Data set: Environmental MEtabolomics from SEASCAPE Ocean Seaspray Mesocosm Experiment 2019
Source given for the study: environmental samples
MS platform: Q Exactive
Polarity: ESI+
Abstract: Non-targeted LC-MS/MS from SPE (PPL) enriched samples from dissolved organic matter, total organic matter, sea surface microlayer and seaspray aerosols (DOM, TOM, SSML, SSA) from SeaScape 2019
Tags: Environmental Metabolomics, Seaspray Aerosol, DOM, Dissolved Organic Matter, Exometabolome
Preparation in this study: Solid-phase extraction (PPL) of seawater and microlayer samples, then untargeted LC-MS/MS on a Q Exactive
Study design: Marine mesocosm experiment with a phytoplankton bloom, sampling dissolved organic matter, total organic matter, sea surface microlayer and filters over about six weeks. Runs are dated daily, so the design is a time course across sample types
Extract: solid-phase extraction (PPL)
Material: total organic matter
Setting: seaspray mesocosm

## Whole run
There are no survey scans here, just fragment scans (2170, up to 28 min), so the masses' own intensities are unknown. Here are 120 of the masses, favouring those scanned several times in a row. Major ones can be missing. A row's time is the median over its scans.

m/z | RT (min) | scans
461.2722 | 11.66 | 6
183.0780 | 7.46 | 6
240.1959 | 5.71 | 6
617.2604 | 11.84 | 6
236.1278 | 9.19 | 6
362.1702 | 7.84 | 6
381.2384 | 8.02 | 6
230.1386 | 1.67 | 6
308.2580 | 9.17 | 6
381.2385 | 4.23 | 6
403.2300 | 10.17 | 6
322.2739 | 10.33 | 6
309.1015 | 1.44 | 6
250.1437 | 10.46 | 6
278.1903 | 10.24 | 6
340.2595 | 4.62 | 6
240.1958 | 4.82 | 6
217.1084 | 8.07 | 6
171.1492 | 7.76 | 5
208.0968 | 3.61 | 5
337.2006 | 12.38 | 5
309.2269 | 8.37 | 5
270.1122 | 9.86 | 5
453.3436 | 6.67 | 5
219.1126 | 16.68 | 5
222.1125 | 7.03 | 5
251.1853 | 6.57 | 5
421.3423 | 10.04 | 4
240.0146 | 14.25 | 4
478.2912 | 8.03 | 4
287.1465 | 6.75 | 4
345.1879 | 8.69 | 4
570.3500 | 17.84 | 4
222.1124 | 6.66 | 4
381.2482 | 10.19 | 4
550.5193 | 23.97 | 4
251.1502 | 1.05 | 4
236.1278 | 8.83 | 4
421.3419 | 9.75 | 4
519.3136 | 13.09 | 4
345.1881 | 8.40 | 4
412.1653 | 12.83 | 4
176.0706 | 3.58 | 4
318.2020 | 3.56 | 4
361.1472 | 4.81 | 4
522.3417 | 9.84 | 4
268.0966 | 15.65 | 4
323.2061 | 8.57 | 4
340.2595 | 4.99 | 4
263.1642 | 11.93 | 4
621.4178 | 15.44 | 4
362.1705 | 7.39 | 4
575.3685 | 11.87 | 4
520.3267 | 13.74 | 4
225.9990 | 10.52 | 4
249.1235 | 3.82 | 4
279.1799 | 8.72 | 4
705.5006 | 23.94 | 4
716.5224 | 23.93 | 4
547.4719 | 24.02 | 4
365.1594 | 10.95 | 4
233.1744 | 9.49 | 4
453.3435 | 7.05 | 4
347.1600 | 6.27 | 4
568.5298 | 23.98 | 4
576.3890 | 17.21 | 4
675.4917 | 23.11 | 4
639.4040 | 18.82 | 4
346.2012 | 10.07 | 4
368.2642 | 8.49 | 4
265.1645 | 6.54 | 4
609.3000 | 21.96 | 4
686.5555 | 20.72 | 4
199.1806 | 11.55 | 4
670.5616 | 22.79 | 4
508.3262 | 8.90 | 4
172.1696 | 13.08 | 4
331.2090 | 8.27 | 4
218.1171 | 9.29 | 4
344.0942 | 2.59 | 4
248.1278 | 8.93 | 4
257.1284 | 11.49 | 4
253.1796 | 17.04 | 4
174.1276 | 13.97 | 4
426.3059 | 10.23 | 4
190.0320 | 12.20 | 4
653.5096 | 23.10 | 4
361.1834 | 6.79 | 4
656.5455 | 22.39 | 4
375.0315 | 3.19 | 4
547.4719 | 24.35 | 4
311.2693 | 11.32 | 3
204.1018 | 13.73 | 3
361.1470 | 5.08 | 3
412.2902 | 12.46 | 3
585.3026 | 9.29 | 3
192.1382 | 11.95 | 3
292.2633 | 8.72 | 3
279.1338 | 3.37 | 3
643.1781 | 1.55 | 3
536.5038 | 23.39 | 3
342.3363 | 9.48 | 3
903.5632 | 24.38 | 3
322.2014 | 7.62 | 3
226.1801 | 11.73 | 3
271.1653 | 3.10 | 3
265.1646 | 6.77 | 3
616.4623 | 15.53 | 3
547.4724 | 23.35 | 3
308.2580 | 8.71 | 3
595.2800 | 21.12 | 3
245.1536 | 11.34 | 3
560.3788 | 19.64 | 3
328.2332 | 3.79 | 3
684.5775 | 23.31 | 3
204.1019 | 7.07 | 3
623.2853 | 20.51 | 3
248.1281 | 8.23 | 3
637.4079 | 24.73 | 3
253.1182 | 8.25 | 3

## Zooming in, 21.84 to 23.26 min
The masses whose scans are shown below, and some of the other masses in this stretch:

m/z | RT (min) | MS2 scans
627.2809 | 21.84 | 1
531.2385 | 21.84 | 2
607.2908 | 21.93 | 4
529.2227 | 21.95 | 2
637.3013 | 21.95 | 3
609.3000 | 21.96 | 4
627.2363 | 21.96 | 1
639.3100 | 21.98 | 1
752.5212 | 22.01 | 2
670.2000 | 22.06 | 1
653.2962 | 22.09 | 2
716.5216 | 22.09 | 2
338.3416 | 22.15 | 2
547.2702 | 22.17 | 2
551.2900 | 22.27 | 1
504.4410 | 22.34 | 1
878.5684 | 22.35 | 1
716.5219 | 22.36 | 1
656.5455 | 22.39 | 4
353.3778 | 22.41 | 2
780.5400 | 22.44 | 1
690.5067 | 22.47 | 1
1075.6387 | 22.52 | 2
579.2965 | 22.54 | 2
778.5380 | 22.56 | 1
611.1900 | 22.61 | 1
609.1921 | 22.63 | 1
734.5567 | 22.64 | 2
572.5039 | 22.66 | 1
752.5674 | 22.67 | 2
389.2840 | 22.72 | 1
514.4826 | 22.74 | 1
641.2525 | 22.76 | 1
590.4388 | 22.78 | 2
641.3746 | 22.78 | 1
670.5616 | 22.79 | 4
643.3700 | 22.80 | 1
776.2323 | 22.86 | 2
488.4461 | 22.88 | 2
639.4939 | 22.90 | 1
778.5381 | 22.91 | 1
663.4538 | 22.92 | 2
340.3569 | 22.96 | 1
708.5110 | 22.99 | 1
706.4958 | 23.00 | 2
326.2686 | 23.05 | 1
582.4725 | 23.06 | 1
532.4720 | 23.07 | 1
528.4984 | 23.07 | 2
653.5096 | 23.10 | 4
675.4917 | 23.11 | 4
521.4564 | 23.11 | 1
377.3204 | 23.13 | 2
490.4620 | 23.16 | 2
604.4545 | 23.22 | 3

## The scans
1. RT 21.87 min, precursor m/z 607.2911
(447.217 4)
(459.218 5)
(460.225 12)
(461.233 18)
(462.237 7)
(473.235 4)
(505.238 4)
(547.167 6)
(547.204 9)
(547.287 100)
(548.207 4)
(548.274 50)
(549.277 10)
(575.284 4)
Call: Likely formula C36H38N4O5 ([M+H]+, ion C36H39N4O5+).

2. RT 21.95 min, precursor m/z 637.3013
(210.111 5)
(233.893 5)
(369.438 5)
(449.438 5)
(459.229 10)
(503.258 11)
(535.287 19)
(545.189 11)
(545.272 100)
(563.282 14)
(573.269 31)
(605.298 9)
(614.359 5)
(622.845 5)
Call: The ion is C37H41N4O6+. A better scan would help confirm this.

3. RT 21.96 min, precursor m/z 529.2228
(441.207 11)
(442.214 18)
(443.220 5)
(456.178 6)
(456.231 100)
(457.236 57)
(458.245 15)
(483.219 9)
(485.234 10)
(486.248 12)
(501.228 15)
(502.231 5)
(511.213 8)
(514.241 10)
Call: Tentatively Cc1cc(C)c(-c2c3nc(cc4nc(cc5[nH]c(c6c7[nH]c2cc7C(=O)OC6=O)CC5(C)C)C=C4)C=C3)c(C)c1 or a related isomer (C33H28N4O3, [M+H]+).
Ranked candidates for C33H28N4O3 [M+H]+: 30% Cc1cc(C)c(-c2c3nc(cc4nc(cc5[nH]c(c6c7[nH]c2cc7C(=O)OC6=O)CC5(C)C)C=C4)C=C3)c(C)c1; 3% C=CC1=C(C)C2=NC1=CC1=NC(=CC3=NC4=C(C(=O)OC(=O)C4=C3C)C3=NC(=C2)C(C)=C3C=CC)C(CC)=C1C (in silico); 67% other
Fragment ions: 441.207: C30H25N4+; 442.214: C30H26N4+•; 456.231: C31H28N4+•; 483.219: C32H27N4O+; 485.234: C32H29N4O+; 501.228: C32H29N4O2+; 511.213: C33H27N4O2+

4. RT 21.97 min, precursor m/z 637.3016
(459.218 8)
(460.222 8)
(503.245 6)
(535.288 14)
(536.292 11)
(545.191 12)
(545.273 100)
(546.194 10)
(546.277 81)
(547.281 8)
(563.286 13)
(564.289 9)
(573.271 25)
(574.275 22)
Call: The ion is C37H41N4O6+. A better scan would help confirm this.

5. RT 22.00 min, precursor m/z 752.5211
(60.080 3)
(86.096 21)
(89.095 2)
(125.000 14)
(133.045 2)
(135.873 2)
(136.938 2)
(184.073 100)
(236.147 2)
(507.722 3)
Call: Fragments are those of a phosphatidylcholine. Mass fits PC 34:5, C42H74NO8P, as [M+H]+.
Fragment ions: 86.096: C5H12N+; 125.000: C2H6O4P+; 184.073: C5H15NO4P+

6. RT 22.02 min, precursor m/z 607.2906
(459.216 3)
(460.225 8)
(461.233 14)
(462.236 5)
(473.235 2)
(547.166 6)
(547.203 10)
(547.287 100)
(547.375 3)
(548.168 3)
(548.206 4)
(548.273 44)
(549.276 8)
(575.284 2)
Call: Likely formula C36H38N4O5 ([M+H]+, ion C36H39N4O5+).

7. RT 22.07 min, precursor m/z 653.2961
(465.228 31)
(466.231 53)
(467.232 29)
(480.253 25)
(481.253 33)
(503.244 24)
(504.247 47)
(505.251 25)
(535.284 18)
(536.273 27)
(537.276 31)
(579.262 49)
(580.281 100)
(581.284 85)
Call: Likely formula C37H40N4O7 ([M+H]+, ion C37H41N4O7+). A better scan would help confirm this.
Fragment ions: 467.232: C30H31N2O3+; 480.253: C32H34NO3+; 503.244: C32H31N4O2+; 505.251: C36H31N3+•; 537.276: C34H37N2O4+; 579.262: C36H37NO6+•; 580.281: C35H38N3O5+

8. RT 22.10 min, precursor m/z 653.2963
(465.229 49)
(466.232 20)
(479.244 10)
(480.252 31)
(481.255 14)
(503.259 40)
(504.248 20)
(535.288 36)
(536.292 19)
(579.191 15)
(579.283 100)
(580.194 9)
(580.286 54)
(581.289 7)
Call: Best ion formula, uncertain: C37H41N4O7+. A better scan would help confirm this.

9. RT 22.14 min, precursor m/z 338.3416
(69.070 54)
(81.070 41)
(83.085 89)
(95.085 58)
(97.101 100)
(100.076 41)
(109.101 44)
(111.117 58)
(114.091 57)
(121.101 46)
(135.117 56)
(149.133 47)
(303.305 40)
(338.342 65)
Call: A weak lead: FA 22:1 amide, C22H43NO, [M+H]+.
Fragment ions: 69.070: C5H9+; 81.070: C6H9+; 83.085: C6H11+; 95.085: C7H11+; 97.101: C7H13+; 100.076: C5H10NO+; 109.101: C8H13+; 111.117: C8H15+; 114.091: C6H12NO+; 121.101: C9H13+; 135.117: C10H15+; 149.133: C11H17+; 303.305: C22H39+; 338.342: precursor

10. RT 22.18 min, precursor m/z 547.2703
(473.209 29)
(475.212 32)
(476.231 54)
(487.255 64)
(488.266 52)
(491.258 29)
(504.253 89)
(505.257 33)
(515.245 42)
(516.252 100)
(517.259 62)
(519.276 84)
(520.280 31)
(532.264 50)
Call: Best ion formula, uncertain: C34H35N4O3+.

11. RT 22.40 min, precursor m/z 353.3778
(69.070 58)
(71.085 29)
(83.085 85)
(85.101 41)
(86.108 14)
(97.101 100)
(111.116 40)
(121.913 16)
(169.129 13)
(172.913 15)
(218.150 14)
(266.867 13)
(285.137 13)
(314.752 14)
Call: A weak lead: FOH 24:1, C24H48O, [M+H]+. A better scan would help confirm this.
Fragment ions: 69.070: C5H9+; 71.085: C5H11+; 83.085: C6H11+; 85.101: C6H13+; 97.101: C7H13+; 111.116: C8H15+

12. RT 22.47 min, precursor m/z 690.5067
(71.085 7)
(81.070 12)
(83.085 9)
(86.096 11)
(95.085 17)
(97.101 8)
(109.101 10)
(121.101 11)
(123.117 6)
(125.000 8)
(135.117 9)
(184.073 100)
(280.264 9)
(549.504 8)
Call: Level 3: PC 29:1 | C37H72NO8P | [M+H]+.
Fragment ions: 71.085: C5H11+; 81.070: C6H9+; 83.085: C6H11+; 86.096: C5H12N+; 95.085: C7H11+; 97.101: C7H13+; 109.101: C8H13+; 121.101: C9H13+; 123.117: C9H15+; 125.000: C2H6O4P+; 135.117: C10H15+; 184.073: C5H15NO4P+; 280.264: C18H34NO+

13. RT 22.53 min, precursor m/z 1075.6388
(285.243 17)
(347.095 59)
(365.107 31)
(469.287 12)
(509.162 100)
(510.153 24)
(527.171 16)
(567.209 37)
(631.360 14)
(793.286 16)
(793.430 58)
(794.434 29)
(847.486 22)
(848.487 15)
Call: Not annotated.

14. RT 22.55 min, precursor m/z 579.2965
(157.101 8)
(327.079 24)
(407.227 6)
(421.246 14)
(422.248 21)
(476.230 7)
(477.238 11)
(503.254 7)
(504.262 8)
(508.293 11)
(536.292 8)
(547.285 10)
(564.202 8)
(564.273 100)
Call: Likely formula C35H38N4O4 ([M+H]+, ion C35H39N4O4+). Likely class: Tetrapyrroles and derivatives. A better scan would help confirm this.
Ranked candidates for C35H38N4O4 [M+H]+: 10% CCC1=C(C)C2=NC1=CC1=C(C)C3=C(O)CC(=C4NC(=C(C)C5=NC(=C2)C(C(C)=O)=C5C)C(C)C4CCC(=O)OC)C3=N1; 4% CCC(O)=C1C2=NC(=C1C)C=C1NC(=C3CC(=O)C4=C(C)C(=CC5=NC(=C2)C(C)=C5CC)N=C34)C(CCC(=O)OC)C1C; 86% other
Fragment ions: 157.101: C12H13+; 422.248: C30H32NO+; 536.292: C34H38N3O3+; 564.273: C34H36N4O4+•

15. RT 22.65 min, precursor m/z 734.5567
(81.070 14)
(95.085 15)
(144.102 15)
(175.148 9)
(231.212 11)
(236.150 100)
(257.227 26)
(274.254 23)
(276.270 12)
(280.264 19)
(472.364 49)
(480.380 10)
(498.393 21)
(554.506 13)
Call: Probably HexCer 37:4;O3, C43H77NO9, as [M+H-H2O]+. A better scan would help confirm this.
Fragment ions: 81.070: C6H9+; 95.085: C7H11+; 144.102: C7H14NO2+; 175.148: C13H19+; 236.150: C10H22NO5+; 257.227: C19H29+; 280.264: C18H34NO+; 472.364: C26H50NO6+; 498.393: C32H52NO3+; 554.506: C38H66O2+•

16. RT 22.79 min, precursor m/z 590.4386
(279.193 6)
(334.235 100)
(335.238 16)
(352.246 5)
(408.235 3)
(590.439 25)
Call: Likely formula C33H61NO6 ([M+Na]+, ion C33H61NNaO6+). Likely class: Carboxylic acids and derivatives. Another ion of the same compound would help confirm this.
Fragment ions: 279.193: C15H28NaO3+; 334.235: C18H33NNaO3+; 352.246: C18H35NNaO4+; 590.439: precursor

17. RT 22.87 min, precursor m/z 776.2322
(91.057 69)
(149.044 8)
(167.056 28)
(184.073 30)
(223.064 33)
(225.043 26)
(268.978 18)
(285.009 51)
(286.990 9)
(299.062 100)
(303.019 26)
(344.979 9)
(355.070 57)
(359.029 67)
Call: Reads as siloxane background ion.

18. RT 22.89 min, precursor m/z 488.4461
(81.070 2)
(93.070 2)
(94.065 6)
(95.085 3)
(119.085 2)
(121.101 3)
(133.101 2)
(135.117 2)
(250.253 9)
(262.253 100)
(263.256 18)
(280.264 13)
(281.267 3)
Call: Probably Cer 32:3;O2, C32H59NO3, as [M+H-H2O]+.
Fragment ions: 94.065: C6H8N+; 250.253: C17H32N+; 262.253: C18H32N+; 280.264: C18H34NO+

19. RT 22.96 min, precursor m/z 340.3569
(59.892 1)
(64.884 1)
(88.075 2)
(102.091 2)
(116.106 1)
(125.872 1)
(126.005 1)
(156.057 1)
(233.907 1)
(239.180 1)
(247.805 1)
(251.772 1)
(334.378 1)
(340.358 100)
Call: Likely formula C22H45NO ([M+H]+, ion C22H46NO+).

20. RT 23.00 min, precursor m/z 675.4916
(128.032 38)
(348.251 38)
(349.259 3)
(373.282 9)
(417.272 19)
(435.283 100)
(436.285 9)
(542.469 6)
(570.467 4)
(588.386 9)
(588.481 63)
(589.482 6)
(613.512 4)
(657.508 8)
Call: Likely formula C37H68N2O7 ([M+Na]+, ion C37H68N2NaO7+). Likely class: Carboxylic acids and derivatives.
Ranked candidates for C37H68N2O7 [M+Na]+: 45% CC(C)CCCCCCCC=CCCC(=O)OC(CCCCCCCCCCCC(C)C)CC(=O)NCC(=O)NC(CO)C(=O)O; 10% CCCCCC=CCCCCCCCC(=O)OC(CCCCCCCC)CCCCCCCC(=O)NCC(=O)NC(CO)C(=O)O; 3% CCCCCC=CCCCCCCCC(=O)OC(CCCCCCC)CCCCCCCCC(=O)NCC(=O)NC(CO)C(=O)O (in silico); 42% other
Fragment ions: 128.032: C3H7NNaO3+; 348.251: C19H35NNaO3+; 373.282: C21H38N2NaO2+; 417.272: C22H38N2NaO4+; 435.283: C22H40N2NaO5+; 588.386: C32H55NNaO7+; 588.481: C33H66NO7+

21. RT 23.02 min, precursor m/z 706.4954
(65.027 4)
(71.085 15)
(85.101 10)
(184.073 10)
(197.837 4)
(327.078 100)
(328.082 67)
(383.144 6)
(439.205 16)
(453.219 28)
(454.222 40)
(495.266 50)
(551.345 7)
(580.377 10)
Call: By mass alone: 85.101 C6H13+, 71.085 C5H11+.

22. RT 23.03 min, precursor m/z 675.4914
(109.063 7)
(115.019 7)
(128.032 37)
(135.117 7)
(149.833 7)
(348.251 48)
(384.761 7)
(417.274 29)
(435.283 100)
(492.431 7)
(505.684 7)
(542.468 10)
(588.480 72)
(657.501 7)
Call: Tentatively CC(C)CCCCCCCC=CCCC(=O)OC(CCCCCCCCCCCC(C)C)CC(=O)NCC(=O)NC(CO)C(=O)O or a related isomer (C37H68N2O7, [M+Na]+). Likely class: Carboxylic acids and derivatives.
Ranked candidates for C37H68N2O7 [M+Na]+: 40% CC(C)CCCCCCCC=CCCC(=O)OC(CCCCCCCCCCCC(C)C)CC(=O)NCC(=O)NC(CO)C(=O)O; 15% CCCCCC=CCCCCCCCC(=O)OC(CCCCCCCC)CCCCCCCC(=O)NCC(=O)NC(CO)C(=O)O; 45% other
Fragment ions: 128.032: C3H7NNaO3+; 135.117: C10H15+; 348.251: C19H35NNaO3+; 435.283: C22H40N2NaO5+

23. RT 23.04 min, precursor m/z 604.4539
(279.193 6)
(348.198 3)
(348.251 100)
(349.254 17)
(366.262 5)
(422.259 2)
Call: Likely formula C34H63NO6 ([M+Na]+, ion C34H63NNaO6+).
Fragment ions: 279.193: C15H28NaO3+; 348.251: C19H35NNaO3+; 366.262: C19H37NNaO4+

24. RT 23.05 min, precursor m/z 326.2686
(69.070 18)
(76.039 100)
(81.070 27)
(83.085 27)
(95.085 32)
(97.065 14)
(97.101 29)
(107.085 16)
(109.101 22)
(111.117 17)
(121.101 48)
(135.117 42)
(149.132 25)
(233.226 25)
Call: The ion is C19H36NO3+. Likely class: Carboxylic acids and derivatives.
Fragment ions: 69.070: C5H9+; 76.039: C2H6NO2+; 81.070: C6H9+; 83.085: C6H11+; 95.085: C7H11+; 97.065: C6H9O+; 97.101: C7H13+; 107.085: C8H11+; 109.101: C8H13+; 111.117: C8H15+; 121.101: C9H13+; 135.117: C10H15+; 149.132: C11H17+; 233.226: C17H29+

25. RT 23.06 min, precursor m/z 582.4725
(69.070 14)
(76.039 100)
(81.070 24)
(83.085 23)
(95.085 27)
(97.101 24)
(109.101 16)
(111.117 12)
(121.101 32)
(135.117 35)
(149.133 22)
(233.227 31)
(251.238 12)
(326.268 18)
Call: Likely formula C34H63NO6 ([M+H]+, ion C34H64NO6+). Likely class: Carboxylic acids and derivatives.
Fragment ions: 69.070: C5H9+; 76.039: C2H6NO2+; 81.070: C6H9+; 83.085: C6H11+; 95.085: C7H11+; 97.101: C7H13+; 109.101: C8H13+; 111.117: C8H15+; 121.101: C9H13+; 135.117: C10H15+; 149.133: C11H17+; 233.227: C17H29+; 326.268: C19H36NO3+

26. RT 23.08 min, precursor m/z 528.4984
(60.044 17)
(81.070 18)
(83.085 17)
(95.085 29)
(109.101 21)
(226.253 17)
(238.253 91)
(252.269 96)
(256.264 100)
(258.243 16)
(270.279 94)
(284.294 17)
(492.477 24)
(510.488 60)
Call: Likely formula C32H65NO4 ([M+H]+, ion C32H66NO4+). Likely class: Sphingolipids.
Fragment ions: 60.044: C2H6NO+; 81.070: C6H9+; 83.085: C6H11+; 95.085: C7H11+; 109.101: C8H13+; 226.253: C15H32N+; 238.253: C16H32N+; 252.269: C17H34N+; 256.264: C16H34NO+; 258.243: C15H32NO2+; 270.279: C17H36NO+; 284.294: C18H38NO+; 492.477: C32H62NO2+; 510.488: C32H64NO3+

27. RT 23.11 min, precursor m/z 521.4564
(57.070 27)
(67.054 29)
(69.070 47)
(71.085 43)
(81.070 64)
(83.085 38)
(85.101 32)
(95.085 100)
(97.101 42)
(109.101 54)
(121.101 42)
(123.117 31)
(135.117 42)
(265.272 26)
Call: Likely formula C33H62O5 ([M+H-H2O]+, ion C33H61O4+). Likely class: Glycerolipids.
Fragment ions: 57.070: C4H9+; 67.054: C5H7+; 69.070: C5H9+; 71.085: C5H11+; 81.070: C6H9+; 83.085: C6H11+; 85.101: C6H13+; 95.085: C7H11+; 97.101: C7H13+; 109.101: C8H13+; 121.101: C9H13+; 123.117: C9H15+; 135.117: C10H15+

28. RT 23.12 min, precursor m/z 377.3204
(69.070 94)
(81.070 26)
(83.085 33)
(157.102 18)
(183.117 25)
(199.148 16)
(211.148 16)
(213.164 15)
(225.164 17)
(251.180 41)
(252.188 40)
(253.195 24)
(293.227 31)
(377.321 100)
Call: The ion is C28H41+. Likely class: Steroids and steroid derivatives.
Fragment ions: 69.070: C5H9+; 81.070: C6H9+; 83.085: C6H11+; 157.102: C12H13+; 183.117: C14H15+; 199.148: C15H19+; 211.148: C16H19+; 213.164: C16H21+; 225.164: C17H21+; 251.180: C19H23+; 252.188: C19H24+•; 253.195: C19H25+; 293.227: C22H29+; 377.321: precursor

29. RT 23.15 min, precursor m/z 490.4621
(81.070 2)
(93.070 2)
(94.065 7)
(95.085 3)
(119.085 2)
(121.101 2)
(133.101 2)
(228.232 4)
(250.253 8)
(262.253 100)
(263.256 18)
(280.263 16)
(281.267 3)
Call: A weak lead: Cer 32:2;O2, C32H61NO3, [M+H-H2O]+.
Fragment ions: 94.065: C6H8N+; 250.253: C17H32N+; 262.253: C18H32N+; 280.263: C18H34NO+

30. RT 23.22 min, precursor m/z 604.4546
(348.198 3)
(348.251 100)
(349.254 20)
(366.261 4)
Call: Likely formula C34H63NO6 ([M+Na]+, ion C34H63NNaO6+).
Fragment ions: 348.251: C19H35NNaO3+

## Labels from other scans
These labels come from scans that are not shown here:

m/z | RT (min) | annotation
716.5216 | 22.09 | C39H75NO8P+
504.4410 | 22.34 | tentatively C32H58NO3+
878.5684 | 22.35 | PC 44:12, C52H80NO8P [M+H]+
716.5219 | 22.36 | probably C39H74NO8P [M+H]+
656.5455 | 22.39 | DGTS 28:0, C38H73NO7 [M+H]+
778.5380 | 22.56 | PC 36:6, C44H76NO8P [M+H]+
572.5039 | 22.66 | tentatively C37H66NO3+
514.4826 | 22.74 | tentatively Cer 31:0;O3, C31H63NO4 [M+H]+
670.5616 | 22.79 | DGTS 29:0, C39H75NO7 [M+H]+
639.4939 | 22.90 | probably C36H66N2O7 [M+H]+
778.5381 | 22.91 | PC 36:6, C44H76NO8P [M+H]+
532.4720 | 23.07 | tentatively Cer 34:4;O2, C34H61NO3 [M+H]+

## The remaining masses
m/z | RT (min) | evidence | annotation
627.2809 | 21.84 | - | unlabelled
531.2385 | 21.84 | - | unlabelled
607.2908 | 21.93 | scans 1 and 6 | probably C36H38N4O5 [M+H]+
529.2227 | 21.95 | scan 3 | tentatively Cc1cc(C)c(-c2c3nc(cc4nc(cc5[nH]c(c6c7[nH]c2cc7C(=O)OC6=O)CC5(C)C)C=C4)C=C3)c(C)c1 or an isomer, C33H28N4O3 [M+H]+
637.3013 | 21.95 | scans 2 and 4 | probably C37H41N4O6+
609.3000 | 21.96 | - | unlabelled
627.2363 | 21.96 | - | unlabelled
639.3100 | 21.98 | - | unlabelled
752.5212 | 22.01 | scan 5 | PC 34:5, C42H74NO8P [M+H]+
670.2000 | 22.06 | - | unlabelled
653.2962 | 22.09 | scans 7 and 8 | probably C37H40N4O7 [M+H]+
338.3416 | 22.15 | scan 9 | tentatively FA 22:1 amide, C22H43NO [M+H]+, usually a lab contaminant
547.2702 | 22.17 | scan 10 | tentatively C34H35N4O3+
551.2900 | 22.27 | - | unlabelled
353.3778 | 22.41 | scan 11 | tentatively FOH 24:1, C24H48O [M+H]+
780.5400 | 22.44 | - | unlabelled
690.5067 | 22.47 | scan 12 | PC 29:1, C37H72NO8P [M+H]+
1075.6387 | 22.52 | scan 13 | unlabelled
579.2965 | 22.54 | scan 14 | probably C35H38N4O4 [M+H]+
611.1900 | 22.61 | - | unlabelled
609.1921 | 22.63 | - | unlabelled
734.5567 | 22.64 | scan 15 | likely HexCer 37:4;O3, C43H77NO9 [M+H-H2O]+
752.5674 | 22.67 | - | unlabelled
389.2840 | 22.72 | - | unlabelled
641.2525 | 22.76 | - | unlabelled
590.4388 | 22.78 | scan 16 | probably C33H61NO6 [M+Na]+
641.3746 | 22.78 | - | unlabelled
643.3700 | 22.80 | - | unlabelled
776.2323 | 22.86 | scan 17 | probably a siloxane background ion
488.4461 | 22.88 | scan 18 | likely Cer 32:3;O2, C32H59NO3 [M+H-H2O]+
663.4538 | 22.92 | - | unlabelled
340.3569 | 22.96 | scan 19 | probably C22H45NO [M+H]+
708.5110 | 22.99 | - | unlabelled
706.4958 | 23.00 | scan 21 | unlabelled
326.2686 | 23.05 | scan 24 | C19H36NO3+
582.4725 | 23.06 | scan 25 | probably C34H63NO6 [M+H]+
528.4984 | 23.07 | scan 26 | probably C32H65NO4 [M+H]+
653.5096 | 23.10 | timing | probably [M+H]+ of the molecule that gives 675.4917 (C37H68N2O7)
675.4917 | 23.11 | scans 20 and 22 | tentatively CC(C)CCCCCCCC=CCCC(=O)OC(CCCCCCCCCCCC(C)C)CC(=O)NCC(=O)NC(CO)C(=O)O or an isomer, C37H68N2O7 [M+Na]+
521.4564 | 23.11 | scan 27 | probably C33H62O5 [M+H-H2O]+
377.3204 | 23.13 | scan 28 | C28H41+
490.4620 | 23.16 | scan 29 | tentatively Cer 32:2;O2, C32H61NO3 [M+H-H2O]+
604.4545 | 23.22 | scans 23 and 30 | probably C34H63NO6 [M+Na]+

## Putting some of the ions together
- At 23.11 min, 2 masses probably come from one molecule, tentatively CC(C)CCCCCCCC=CCCC(=O)OC(CCCCCCCCCCCC(C)C)CC(=O)NCC(=O)NC(CO)C(=O)O or an isomer (C37H68N2O7): 675.4917 [M+Na]+ and 653.5096 [M+H]+.